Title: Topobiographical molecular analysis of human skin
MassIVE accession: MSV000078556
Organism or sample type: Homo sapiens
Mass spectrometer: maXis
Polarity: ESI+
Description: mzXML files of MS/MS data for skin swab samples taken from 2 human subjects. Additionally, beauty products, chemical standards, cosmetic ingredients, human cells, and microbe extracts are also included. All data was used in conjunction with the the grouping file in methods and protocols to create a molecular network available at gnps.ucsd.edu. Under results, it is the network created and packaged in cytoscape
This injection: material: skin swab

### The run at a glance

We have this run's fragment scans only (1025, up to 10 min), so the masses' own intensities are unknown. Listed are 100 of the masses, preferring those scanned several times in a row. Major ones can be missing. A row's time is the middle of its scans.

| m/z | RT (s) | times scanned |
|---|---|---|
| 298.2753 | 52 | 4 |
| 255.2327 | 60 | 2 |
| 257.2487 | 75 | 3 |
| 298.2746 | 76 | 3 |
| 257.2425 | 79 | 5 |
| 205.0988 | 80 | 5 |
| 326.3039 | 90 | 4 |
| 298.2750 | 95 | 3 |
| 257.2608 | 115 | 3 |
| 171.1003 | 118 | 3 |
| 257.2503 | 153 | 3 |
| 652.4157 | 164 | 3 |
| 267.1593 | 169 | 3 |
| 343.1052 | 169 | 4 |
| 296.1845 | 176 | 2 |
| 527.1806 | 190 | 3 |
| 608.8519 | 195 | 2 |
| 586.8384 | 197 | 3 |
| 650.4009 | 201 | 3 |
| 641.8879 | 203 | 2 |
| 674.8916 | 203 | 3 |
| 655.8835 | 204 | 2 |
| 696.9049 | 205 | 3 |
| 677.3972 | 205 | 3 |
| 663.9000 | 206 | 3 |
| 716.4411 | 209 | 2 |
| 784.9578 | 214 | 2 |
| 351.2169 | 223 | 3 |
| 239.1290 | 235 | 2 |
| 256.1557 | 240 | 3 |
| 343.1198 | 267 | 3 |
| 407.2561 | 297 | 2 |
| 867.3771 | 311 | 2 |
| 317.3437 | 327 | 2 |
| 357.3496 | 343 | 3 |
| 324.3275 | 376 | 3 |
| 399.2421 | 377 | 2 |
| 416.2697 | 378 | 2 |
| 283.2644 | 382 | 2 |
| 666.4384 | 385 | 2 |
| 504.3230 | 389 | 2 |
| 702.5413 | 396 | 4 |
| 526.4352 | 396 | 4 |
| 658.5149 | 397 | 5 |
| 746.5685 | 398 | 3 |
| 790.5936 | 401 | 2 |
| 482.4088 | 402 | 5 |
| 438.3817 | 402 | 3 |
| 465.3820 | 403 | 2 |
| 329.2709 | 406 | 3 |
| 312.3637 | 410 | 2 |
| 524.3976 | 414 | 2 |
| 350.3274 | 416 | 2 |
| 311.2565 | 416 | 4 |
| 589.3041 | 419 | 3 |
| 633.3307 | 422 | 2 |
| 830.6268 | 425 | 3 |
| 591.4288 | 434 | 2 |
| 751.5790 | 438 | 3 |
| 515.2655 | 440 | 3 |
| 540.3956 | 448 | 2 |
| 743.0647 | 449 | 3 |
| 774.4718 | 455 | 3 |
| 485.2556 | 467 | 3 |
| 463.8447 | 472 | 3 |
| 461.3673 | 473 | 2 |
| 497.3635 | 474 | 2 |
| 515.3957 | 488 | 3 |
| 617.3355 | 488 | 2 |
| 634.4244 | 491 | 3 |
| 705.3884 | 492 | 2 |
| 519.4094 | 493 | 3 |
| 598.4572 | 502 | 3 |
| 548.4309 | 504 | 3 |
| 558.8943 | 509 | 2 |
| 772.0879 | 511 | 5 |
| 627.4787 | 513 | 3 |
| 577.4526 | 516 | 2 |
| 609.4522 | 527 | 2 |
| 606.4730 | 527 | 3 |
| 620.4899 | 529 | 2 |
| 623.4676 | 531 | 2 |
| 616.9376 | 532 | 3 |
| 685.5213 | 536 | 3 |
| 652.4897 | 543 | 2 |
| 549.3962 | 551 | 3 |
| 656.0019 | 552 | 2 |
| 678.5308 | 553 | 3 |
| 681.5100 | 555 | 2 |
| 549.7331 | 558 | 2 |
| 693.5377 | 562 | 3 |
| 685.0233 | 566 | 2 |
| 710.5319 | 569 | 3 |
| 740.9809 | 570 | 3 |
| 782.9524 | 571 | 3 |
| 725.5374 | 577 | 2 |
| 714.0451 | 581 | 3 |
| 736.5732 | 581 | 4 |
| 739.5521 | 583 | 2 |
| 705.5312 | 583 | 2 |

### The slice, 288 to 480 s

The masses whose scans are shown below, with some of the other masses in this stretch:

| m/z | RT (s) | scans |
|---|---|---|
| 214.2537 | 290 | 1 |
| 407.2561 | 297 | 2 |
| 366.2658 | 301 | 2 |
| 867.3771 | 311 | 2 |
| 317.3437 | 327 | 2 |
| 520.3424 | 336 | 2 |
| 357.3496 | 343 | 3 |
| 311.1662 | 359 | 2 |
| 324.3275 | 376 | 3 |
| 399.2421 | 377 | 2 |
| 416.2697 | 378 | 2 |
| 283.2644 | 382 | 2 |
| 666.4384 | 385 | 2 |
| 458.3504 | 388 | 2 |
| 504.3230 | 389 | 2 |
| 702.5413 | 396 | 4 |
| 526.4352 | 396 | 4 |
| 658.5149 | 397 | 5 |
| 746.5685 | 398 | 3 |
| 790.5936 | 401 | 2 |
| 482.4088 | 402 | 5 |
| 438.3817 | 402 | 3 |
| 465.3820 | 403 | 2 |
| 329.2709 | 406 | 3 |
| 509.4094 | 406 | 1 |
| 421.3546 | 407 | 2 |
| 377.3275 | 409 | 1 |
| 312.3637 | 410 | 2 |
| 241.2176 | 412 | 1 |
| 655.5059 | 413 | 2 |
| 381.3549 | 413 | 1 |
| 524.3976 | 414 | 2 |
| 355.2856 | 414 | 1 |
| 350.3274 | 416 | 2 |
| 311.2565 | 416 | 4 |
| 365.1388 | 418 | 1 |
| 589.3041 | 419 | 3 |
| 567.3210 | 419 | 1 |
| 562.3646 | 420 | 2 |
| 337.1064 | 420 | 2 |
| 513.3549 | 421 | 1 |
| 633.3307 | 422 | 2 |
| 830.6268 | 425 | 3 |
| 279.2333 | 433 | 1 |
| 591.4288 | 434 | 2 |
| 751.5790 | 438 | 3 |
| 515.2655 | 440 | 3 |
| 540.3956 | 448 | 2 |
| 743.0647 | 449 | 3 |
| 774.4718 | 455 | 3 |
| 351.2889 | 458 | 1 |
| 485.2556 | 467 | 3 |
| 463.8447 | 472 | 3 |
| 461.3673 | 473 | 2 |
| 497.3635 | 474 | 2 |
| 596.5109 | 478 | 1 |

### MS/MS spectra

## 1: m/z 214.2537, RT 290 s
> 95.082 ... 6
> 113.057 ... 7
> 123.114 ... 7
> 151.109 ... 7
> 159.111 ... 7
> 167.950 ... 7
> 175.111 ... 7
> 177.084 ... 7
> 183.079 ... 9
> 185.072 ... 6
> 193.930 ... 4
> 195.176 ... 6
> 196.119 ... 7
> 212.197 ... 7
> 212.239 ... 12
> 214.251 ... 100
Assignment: Best ion formula, uncertain: C14H32N+.

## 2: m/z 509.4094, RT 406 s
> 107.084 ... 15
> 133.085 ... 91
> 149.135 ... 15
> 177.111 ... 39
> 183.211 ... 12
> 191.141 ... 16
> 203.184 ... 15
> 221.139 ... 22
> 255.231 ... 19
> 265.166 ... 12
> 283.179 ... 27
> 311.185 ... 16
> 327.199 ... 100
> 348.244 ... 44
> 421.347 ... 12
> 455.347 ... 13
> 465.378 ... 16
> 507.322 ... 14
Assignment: C27H57O8+; most likely C27H56O8 as [M+H]+. No structure assigned. A better scan would help confirm this.
Peaks: m/z 465.378 C25H53O7+ (C2H4O lost); m/z 421.347 C23H49O6+ (C4H8O2 lost); m/z 327.199 C14H31O8+ (C13H26 lost); m/z 265.166 C12H25O6+; m/z 255.231 C16H31O2+; m/z 191.141 C13H19O+; m/z 183.211 C13H27+; m/z 107.084 C8H11+
Structure candidates for C27H56O8 [M+H]+, most likely first: CCCCCCCCCCCCCOCCOCCOCCOCCOCCOCCOCCO: 0.20; CC(C)CCCCCCCCCCOCCOCCOCCOCCOCCOCCOCCO: 0.08; something else: 0.72

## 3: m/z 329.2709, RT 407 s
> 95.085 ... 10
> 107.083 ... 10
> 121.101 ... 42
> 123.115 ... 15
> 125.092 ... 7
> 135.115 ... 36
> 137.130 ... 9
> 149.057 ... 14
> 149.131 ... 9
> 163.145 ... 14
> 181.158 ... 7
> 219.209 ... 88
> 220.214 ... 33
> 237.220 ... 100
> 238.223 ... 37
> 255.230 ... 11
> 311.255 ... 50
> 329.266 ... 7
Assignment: Likely the lipid MG 16:1 (C19H36O4, [M+H]+).
Peaks: m/z 329.266 C19H37O4+ (precursor); m/z 311.255 C19H35O3+ (H2O lost); m/z 255.230 C16H31O2+ (C3H6O2 lost); m/z 237.220 C16H29O+ (C3H8O3 lost); m/z 219.209 C16H27+; m/z 181.158 C12H21O+ (C7H16O3 lost); m/z 163.145 C12H19+; m/z 149.131 C11H17+; m/z 135.115 C10H15+; m/z 123.115 C9H15+; m/z 121.101 C9H13+; m/z 107.083 C8H11+; m/z 95.085 C7H11+

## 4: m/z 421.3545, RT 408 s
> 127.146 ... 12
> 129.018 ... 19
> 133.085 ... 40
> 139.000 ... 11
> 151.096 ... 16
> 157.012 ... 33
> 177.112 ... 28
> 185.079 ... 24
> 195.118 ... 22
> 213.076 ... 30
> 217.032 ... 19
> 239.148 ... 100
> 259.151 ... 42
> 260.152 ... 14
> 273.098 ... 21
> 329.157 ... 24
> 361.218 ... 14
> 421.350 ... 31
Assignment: Composition C23H49O6+; not identified further. A better scan would help confirm this.

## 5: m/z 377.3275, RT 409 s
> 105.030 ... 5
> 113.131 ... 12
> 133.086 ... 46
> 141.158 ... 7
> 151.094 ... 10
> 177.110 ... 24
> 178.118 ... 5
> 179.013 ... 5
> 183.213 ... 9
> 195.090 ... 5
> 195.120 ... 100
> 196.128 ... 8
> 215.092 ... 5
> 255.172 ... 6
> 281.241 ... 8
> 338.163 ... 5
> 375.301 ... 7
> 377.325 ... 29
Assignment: Tentatively 2-[2-[2-(2-tridecoxyethoxy)ethoxy]ethoxy]ethanol, CCCCCCCCCCCCCOCCOCCOCCOCCO or a related isomer (C21H44O5, [M+H]+).
Peaks: m/z 377.325 C21H45O5+ (precursor); m/z 195.120 C8H19O5+ (C13H26 lost); m/z 151.094 C6H15O4+; m/z 113.131 C8H17+

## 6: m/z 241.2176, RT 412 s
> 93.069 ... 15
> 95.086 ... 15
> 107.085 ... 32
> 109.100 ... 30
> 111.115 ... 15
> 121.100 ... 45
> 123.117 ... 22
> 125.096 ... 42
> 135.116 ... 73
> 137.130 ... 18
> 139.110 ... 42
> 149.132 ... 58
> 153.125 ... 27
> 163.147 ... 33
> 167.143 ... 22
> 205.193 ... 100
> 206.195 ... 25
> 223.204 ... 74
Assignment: C15H29O2+; most likely C15H28O2 as [M+H]+. No structure assigned.
Peaks: m/z 223.204 C15H27O+ (H2O lost); m/z 205.193 C15H25+ (2 H2O lost); m/z 167.143 C11H19O+ (C4H10O lost); m/z 163.147 C12H19+; m/z 153.125 C10H17O+ (C5H12O lost); m/z 139.110 C9H15O+ (C6H14O lost); m/z 137.130 C10H17+ (C5H12O2 lost); m/z 125.096 C8H13O+ (C7H16O lost); m/z 123.117 C9H15+ (C6H14O2 lost); m/z 121.100 C9H13+; m/z 111.115 C8H15+ (C7H14O2 lost); m/z 109.100 C8H13+ (C7H16O2 lost); m/z 107.085 C8H11+; m/z 95.086 C7H11+ (C8H18O2 lost); m/z 93.069 C7H9+

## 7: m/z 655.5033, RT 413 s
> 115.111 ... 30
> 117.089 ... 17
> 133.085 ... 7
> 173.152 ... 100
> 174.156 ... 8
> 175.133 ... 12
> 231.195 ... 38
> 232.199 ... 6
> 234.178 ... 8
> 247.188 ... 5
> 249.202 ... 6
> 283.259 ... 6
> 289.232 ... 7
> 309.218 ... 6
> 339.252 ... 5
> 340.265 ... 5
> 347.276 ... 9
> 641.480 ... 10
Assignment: C34H71O11+; most likely C34H70O11 as [M+H]+. No structure assigned.
Peaks: m/z 641.480 C33H69O11+ (CH2 lost); m/z 347.276 C19H39O5+; m/z 339.252 C20H35O4+; m/z 309.218 C22H29O+; m/z 283.259 C18H35O2+; m/z 247.188 C13H27O4+; m/z 231.195 C13H27O3+; m/z 175.133 C9H19O3+; m/z 173.152 C10H21O2+; m/z 133.085 C6H13O3+; m/z 117.089 C6H13O2+; m/z 115.111 C7H15O+
Structure candidates for C34H70O11 [M+H]+, most likely first: CCCCOC(C)COC(C)COC(C)COC(C)COC(C)COC(C)COC(C)COC(C)COC(C)COC(C)CO: 0.23; CCCCOCC(C)OCC(C)OCC(C)OCC(C)OCC(C)OCC(C)OCC(C)OCC(C)OCC(C)OCC(C)O (in silico): 0.06; something else: 0.71

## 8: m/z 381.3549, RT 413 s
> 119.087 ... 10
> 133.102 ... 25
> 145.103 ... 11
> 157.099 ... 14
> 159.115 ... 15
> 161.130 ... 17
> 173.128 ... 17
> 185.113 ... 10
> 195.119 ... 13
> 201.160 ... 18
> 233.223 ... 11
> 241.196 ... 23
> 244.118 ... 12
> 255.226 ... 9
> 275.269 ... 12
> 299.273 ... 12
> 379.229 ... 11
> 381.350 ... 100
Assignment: Best ion formula, uncertain: C28H45+. A better scan would help confirm this.

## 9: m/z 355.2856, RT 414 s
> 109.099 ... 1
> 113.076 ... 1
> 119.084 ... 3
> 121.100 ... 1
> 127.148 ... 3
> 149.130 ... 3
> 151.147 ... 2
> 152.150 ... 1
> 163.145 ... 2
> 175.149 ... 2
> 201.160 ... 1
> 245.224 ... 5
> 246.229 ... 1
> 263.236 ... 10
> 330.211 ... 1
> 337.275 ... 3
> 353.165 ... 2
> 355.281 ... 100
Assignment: Likely the lipid MG 18:2 (C21H38O4, [M+H]+).
Peaks: m/z 337.275 C21H37O3+ (H2O lost); m/z 263.236 C18H31O+ (C3H8O3 lost); m/z 245.224 C18H29+; m/z 175.149 C13H19+; m/z 151.147 C11H19+; m/z 149.130 C11H17+; m/z 127.148 C9H19+; m/z 121.100 C9H13+; m/z 119.084 C9H11+; m/z 109.099 C8H13+

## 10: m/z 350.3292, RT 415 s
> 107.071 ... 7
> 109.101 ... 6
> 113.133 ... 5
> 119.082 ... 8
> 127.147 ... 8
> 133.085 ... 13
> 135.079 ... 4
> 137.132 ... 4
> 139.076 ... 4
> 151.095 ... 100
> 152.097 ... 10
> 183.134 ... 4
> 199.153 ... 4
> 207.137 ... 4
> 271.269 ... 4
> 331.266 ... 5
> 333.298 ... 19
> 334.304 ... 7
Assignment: Tentatively 2-[2-(2-tridecoxyethoxy)ethoxy]ethanol, CCCCCCCCCCCCCOCCOCCOCCO or a related isomer (C19H40O4, [M+NH4]+).
Peaks: m/z 333.298 C19H41O4+ (NH3 lost); m/z 151.095 C6H15O4+ (C13H29N lost); m/z 127.147 C9H19+; m/z 113.133 C8H17+; m/z 109.101 C8H13+; m/z 107.071 C4H11O3+
Structure candidates for C19H40O4 [M+NH4]+, most likely first: 2-[2-(2-tridecoxyethoxy)ethoxy]ethanol, CCCCCCCCCCCCCOCCOCCOCCO: 0.22; something else: 0.78

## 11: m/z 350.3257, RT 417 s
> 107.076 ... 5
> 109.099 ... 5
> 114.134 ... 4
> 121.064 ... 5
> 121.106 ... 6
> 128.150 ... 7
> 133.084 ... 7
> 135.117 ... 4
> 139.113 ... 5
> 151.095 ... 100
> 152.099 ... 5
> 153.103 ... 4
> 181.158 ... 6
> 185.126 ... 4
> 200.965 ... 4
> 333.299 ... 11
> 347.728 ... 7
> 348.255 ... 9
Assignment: Best ion formula, uncertain: C19H44NO4+.
Peaks: m/z 333.299 C19H41O4+ (NH3 lost); m/z 181.158 C12H21O+; m/z 151.095 C6H15O4+ (C13H29N lost); m/z 139.113 C9H15O+; m/z 135.117 C10H15+; m/z 109.099 C8H13+
Structure candidates for C19H40O4 [M+NH4]+, most likely first: 2-[2-(2-tridecoxyethoxy)ethoxy]ethanol, CCCCCCCCCCCCCOCCOCCOCCO: 0.38; something else: 0.62

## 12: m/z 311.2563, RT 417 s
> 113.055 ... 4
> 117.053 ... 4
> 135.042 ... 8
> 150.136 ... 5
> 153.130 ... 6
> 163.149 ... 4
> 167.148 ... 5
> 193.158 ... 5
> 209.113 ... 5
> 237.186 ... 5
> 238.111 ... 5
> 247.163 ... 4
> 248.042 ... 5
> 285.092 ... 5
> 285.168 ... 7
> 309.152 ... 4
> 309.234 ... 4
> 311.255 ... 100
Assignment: Best ion formula, uncertain: C19H35O3+. A better scan would help confirm this.

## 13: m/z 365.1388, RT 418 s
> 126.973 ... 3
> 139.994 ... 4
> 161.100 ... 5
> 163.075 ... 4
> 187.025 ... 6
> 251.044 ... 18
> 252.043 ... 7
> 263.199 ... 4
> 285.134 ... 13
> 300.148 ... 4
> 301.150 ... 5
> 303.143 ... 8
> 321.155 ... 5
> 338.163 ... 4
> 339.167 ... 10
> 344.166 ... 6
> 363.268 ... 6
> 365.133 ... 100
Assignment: Composition C20H22NaO5+; not identified further. This ion alone may not settle the call.

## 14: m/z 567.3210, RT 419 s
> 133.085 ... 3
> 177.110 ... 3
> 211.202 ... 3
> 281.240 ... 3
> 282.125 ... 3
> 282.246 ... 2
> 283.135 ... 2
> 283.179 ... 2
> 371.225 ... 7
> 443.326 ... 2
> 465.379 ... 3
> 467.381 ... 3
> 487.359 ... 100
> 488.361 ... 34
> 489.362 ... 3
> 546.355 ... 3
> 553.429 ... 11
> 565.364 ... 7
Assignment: Tentatively CCCCCCCCCCCCCOCCOCCOCCOCCOCCOCCOS(=O)(=O)O or a related isomer (C25H52O10S, [M+Na]+). Likely class: Organic sulfuric acids and derivatives.
Peaks: m/z 487.359 C25H52NaO7+ (SO3 lost); m/z 371.225 C16H35O9+ (C9H17NaOS lost)

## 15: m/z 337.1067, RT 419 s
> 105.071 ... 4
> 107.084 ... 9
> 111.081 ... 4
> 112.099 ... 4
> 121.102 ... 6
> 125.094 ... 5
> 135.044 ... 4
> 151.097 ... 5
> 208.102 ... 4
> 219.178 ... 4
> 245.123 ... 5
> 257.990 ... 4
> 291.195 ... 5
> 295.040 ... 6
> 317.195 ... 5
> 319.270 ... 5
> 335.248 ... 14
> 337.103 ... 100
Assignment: Composition C18H18NaO5+; not identified further. This ion alone may not settle the call.

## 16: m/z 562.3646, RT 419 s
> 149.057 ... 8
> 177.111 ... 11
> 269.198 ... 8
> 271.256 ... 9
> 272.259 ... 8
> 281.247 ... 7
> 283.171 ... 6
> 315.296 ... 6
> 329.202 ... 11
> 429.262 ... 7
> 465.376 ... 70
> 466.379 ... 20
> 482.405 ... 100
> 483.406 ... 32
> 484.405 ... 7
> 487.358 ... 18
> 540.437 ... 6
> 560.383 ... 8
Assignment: Comes out with scan 14, and the two masses fit one molecule, C25H52O10S, as [M+Na]+ there and [M+NH4]+ here. The ion is then C25H56NO10S+.

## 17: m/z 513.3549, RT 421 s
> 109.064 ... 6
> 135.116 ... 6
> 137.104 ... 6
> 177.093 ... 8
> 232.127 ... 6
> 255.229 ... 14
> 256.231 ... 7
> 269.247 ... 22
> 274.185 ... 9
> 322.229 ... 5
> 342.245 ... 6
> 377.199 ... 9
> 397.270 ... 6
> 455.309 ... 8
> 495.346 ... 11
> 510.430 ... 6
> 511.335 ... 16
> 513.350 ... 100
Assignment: Best ion formula, uncertain: C30H50NaO5+.

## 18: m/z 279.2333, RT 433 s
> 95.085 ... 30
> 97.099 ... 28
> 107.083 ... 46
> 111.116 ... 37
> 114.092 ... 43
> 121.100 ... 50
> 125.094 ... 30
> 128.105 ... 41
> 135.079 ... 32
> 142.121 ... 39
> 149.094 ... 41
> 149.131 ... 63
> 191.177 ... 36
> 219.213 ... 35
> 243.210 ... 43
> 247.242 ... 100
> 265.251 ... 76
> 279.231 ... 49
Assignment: Best ion formula, uncertain: C18H31O2+.
Peaks: m/z 279.231 C18H31O2+ (precursor); m/z 243.210 C18H27+ (2 H2O lost); m/z 191.177 C14H23+ (C4H8O2 lost); m/z 149.131 C11H17+ (C7H14O2 lost); m/z 149.094 C10H13O+ (C8H18O lost); m/z 135.079 C9H11O+ (C9H20O lost); m/z 125.094 C8H13O+ (C10H18O lost); m/z 121.100 C9H13+ (C9H18O2 lost); m/z 111.116 C8H15+ (C10H16O2 lost); m/z 107.083 C8H11+ (C10H20O2 lost); m/z 97.099 C7H13+ (C11H18O2 lost); m/z 95.085 C7H11+ (C11H20O2 lost)

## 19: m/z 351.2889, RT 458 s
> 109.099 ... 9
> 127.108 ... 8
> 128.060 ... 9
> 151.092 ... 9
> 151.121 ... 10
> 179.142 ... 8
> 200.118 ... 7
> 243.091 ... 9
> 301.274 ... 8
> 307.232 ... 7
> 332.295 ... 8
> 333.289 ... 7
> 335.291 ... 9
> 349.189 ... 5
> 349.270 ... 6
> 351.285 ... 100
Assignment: Composition C20H40NaO3+; not identified further. This ion alone may not settle the call.

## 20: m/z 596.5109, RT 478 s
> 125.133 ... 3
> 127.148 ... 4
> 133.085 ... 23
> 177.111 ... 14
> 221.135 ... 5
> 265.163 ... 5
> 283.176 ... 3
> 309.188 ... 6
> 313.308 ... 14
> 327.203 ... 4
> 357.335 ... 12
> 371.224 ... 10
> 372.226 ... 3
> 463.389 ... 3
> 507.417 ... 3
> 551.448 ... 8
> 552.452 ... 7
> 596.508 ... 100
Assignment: Best ion formula, uncertain: C32H70NO8+.
Peaks: m/z 596.508 C32H70NO8+ (precursor); m/z 551.448 C30H63O8+ (C2H7N lost); m/z 507.417 C28H59O7+ (C4H11NO lost); m/z 313.308 C20H41O2+; m/z 309.188 C14H29O7+; m/z 265.163 C12H25O6+; m/z 221.135 C10H21O5+; m/z 127.148 C9H19+; m/z 125.133 C9H17+
Structure candidates for C32H66O8 [M+NH4]+, most likely first: CCCCCCCCCCCCCCCCCCOCCOCCOCCOCCOCCOCCOCCO: 0.29; something else: 0.71

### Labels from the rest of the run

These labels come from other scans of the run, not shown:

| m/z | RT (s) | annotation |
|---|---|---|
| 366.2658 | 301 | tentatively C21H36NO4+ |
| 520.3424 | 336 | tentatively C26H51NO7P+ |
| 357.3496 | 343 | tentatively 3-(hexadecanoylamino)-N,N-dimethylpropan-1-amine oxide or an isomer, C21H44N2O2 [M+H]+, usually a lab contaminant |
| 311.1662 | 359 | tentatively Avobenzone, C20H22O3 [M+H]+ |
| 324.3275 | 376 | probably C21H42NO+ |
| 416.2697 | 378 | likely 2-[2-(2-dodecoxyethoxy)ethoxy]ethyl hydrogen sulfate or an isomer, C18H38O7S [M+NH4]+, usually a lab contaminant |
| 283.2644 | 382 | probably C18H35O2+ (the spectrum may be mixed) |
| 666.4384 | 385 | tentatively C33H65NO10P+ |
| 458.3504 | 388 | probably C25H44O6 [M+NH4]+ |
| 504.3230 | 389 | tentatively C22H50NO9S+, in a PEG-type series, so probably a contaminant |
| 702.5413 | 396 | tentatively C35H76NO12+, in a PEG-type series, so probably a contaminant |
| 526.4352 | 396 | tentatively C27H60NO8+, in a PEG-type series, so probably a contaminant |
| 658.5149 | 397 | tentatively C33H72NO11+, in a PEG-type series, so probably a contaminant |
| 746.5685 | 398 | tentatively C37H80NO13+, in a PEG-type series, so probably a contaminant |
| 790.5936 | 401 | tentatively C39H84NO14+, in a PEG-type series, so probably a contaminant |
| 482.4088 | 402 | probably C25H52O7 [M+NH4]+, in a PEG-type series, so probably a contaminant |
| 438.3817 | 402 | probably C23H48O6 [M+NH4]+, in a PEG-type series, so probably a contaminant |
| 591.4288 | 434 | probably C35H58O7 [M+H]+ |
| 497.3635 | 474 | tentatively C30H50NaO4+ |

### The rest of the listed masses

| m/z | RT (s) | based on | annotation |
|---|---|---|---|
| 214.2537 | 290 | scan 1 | tentatively C14H32N+ |
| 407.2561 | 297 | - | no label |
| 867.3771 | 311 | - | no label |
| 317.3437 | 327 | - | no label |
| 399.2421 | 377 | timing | probably [M+H]+ of the molecule that gives 416.2697 (C18H38O7S), usually a lab contaminant |
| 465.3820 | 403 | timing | probably [M+H]+ of the molecule that gives 482.4088 (C25H52O7), in a PEG-type series, so probably a contaminant |
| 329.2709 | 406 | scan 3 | likely MG 16:1, C19H36O4 [M+H]+ |
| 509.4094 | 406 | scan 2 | probably C27H56O8 [M+H]+ |
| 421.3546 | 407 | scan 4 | probably C23H49O6+ |
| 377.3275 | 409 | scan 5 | tentatively 2-[2-[2-(2-tridecoxyethoxy)ethoxy]ethoxy]ethanol or an isomer, C21H44O5 [M+H]+, usually a lab contaminant |
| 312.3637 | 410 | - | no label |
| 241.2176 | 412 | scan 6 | probably C15H28O2 [M+H]+ |
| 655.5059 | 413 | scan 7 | probably C34H70O11 [M+H]+ |
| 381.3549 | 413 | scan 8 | tentatively C28H45+ |
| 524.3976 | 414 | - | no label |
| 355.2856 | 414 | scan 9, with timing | likely MG 18:2, C21H38O4 [M+H]+, though it may just be [M+Na]+ of the molecule that gives 350.3274 (tentatively 2-[2-(2-tridecoxyethoxy)ethoxy]ethanol or an isomer), usually a lab contaminant |
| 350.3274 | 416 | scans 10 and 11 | tentatively 2-[2-(2-tridecoxyethoxy)ethoxy]ethanol or an isomer, C19H40O4 [M+NH4]+, usually a lab contaminant |
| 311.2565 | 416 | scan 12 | tentatively C19H35O3+ |
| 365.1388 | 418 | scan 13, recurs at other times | probably C20H22NaO5+ (perhaps background, or a peak's tail) |
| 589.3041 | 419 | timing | probably [M+2Na-H]+ of the molecule that gives 567.3210 (tentatively CCCCCCCCCCCCCOCCOCCOCCOCCOCCOCCOS(=O)(=O)O or an isomer), usually a lab contaminant |
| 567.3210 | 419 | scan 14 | tentatively CCCCCCCCCCCCCOCCOCCOCCOCCOCCOCCOS(=O)(=O)O or an isomer, C25H52O10S [M+Na]+, usually a lab contaminant |
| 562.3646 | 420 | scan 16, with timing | probably [M+NH4]+ of the molecule that gives 567.3210 (tentatively CCCCCCCCCCCCCOCCOCCOCCOCCOCCOCCOS(=O)(=O)O or an isomer), usually a lab contaminant |
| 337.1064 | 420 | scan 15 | probably C18H18NaO5+ |
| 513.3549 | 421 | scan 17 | tentatively C30H50NaO5+ |
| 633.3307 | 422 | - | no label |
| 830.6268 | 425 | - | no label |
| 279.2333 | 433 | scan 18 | tentatively C18H31O2+ |
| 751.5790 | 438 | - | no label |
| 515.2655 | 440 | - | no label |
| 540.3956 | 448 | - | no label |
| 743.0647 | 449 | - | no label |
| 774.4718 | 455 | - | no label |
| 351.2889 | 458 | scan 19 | probably C20H40NaO3+ |
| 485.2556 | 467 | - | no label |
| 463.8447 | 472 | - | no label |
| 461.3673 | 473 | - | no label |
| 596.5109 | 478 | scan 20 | tentatively C32H70NO8+ |

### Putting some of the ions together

- At 378 s, 2 masses probably come from one molecule, likely 2-[2-(2-dodecoxyethoxy)ethoxy]ethyl hydrogen sulfate or an isomer (C18H38O7S), usually a lab contaminant: 416.2697 [M+NH4]+ and 399.2421 [M+H]+.
- At 402 s, 2 masses probably come from one molecule, C25H52O7, in a PEG-type series, so probably a contaminant: 482.4088 [M+NH4]+ and 465.3820 [M+H]+.
- At 419 s, 3 masses probably come from one molecule, tentatively CCCCCCCCCCCCCOCCOCCOCCOCCOCCOCCOS(=O)(=O)O or an isomer (C25H52O10S), usually a lab contaminant: 567.3210 [M+Na]+, 562.3646 [M+NH4]+ and 589.3041 [M+2Na-H]+.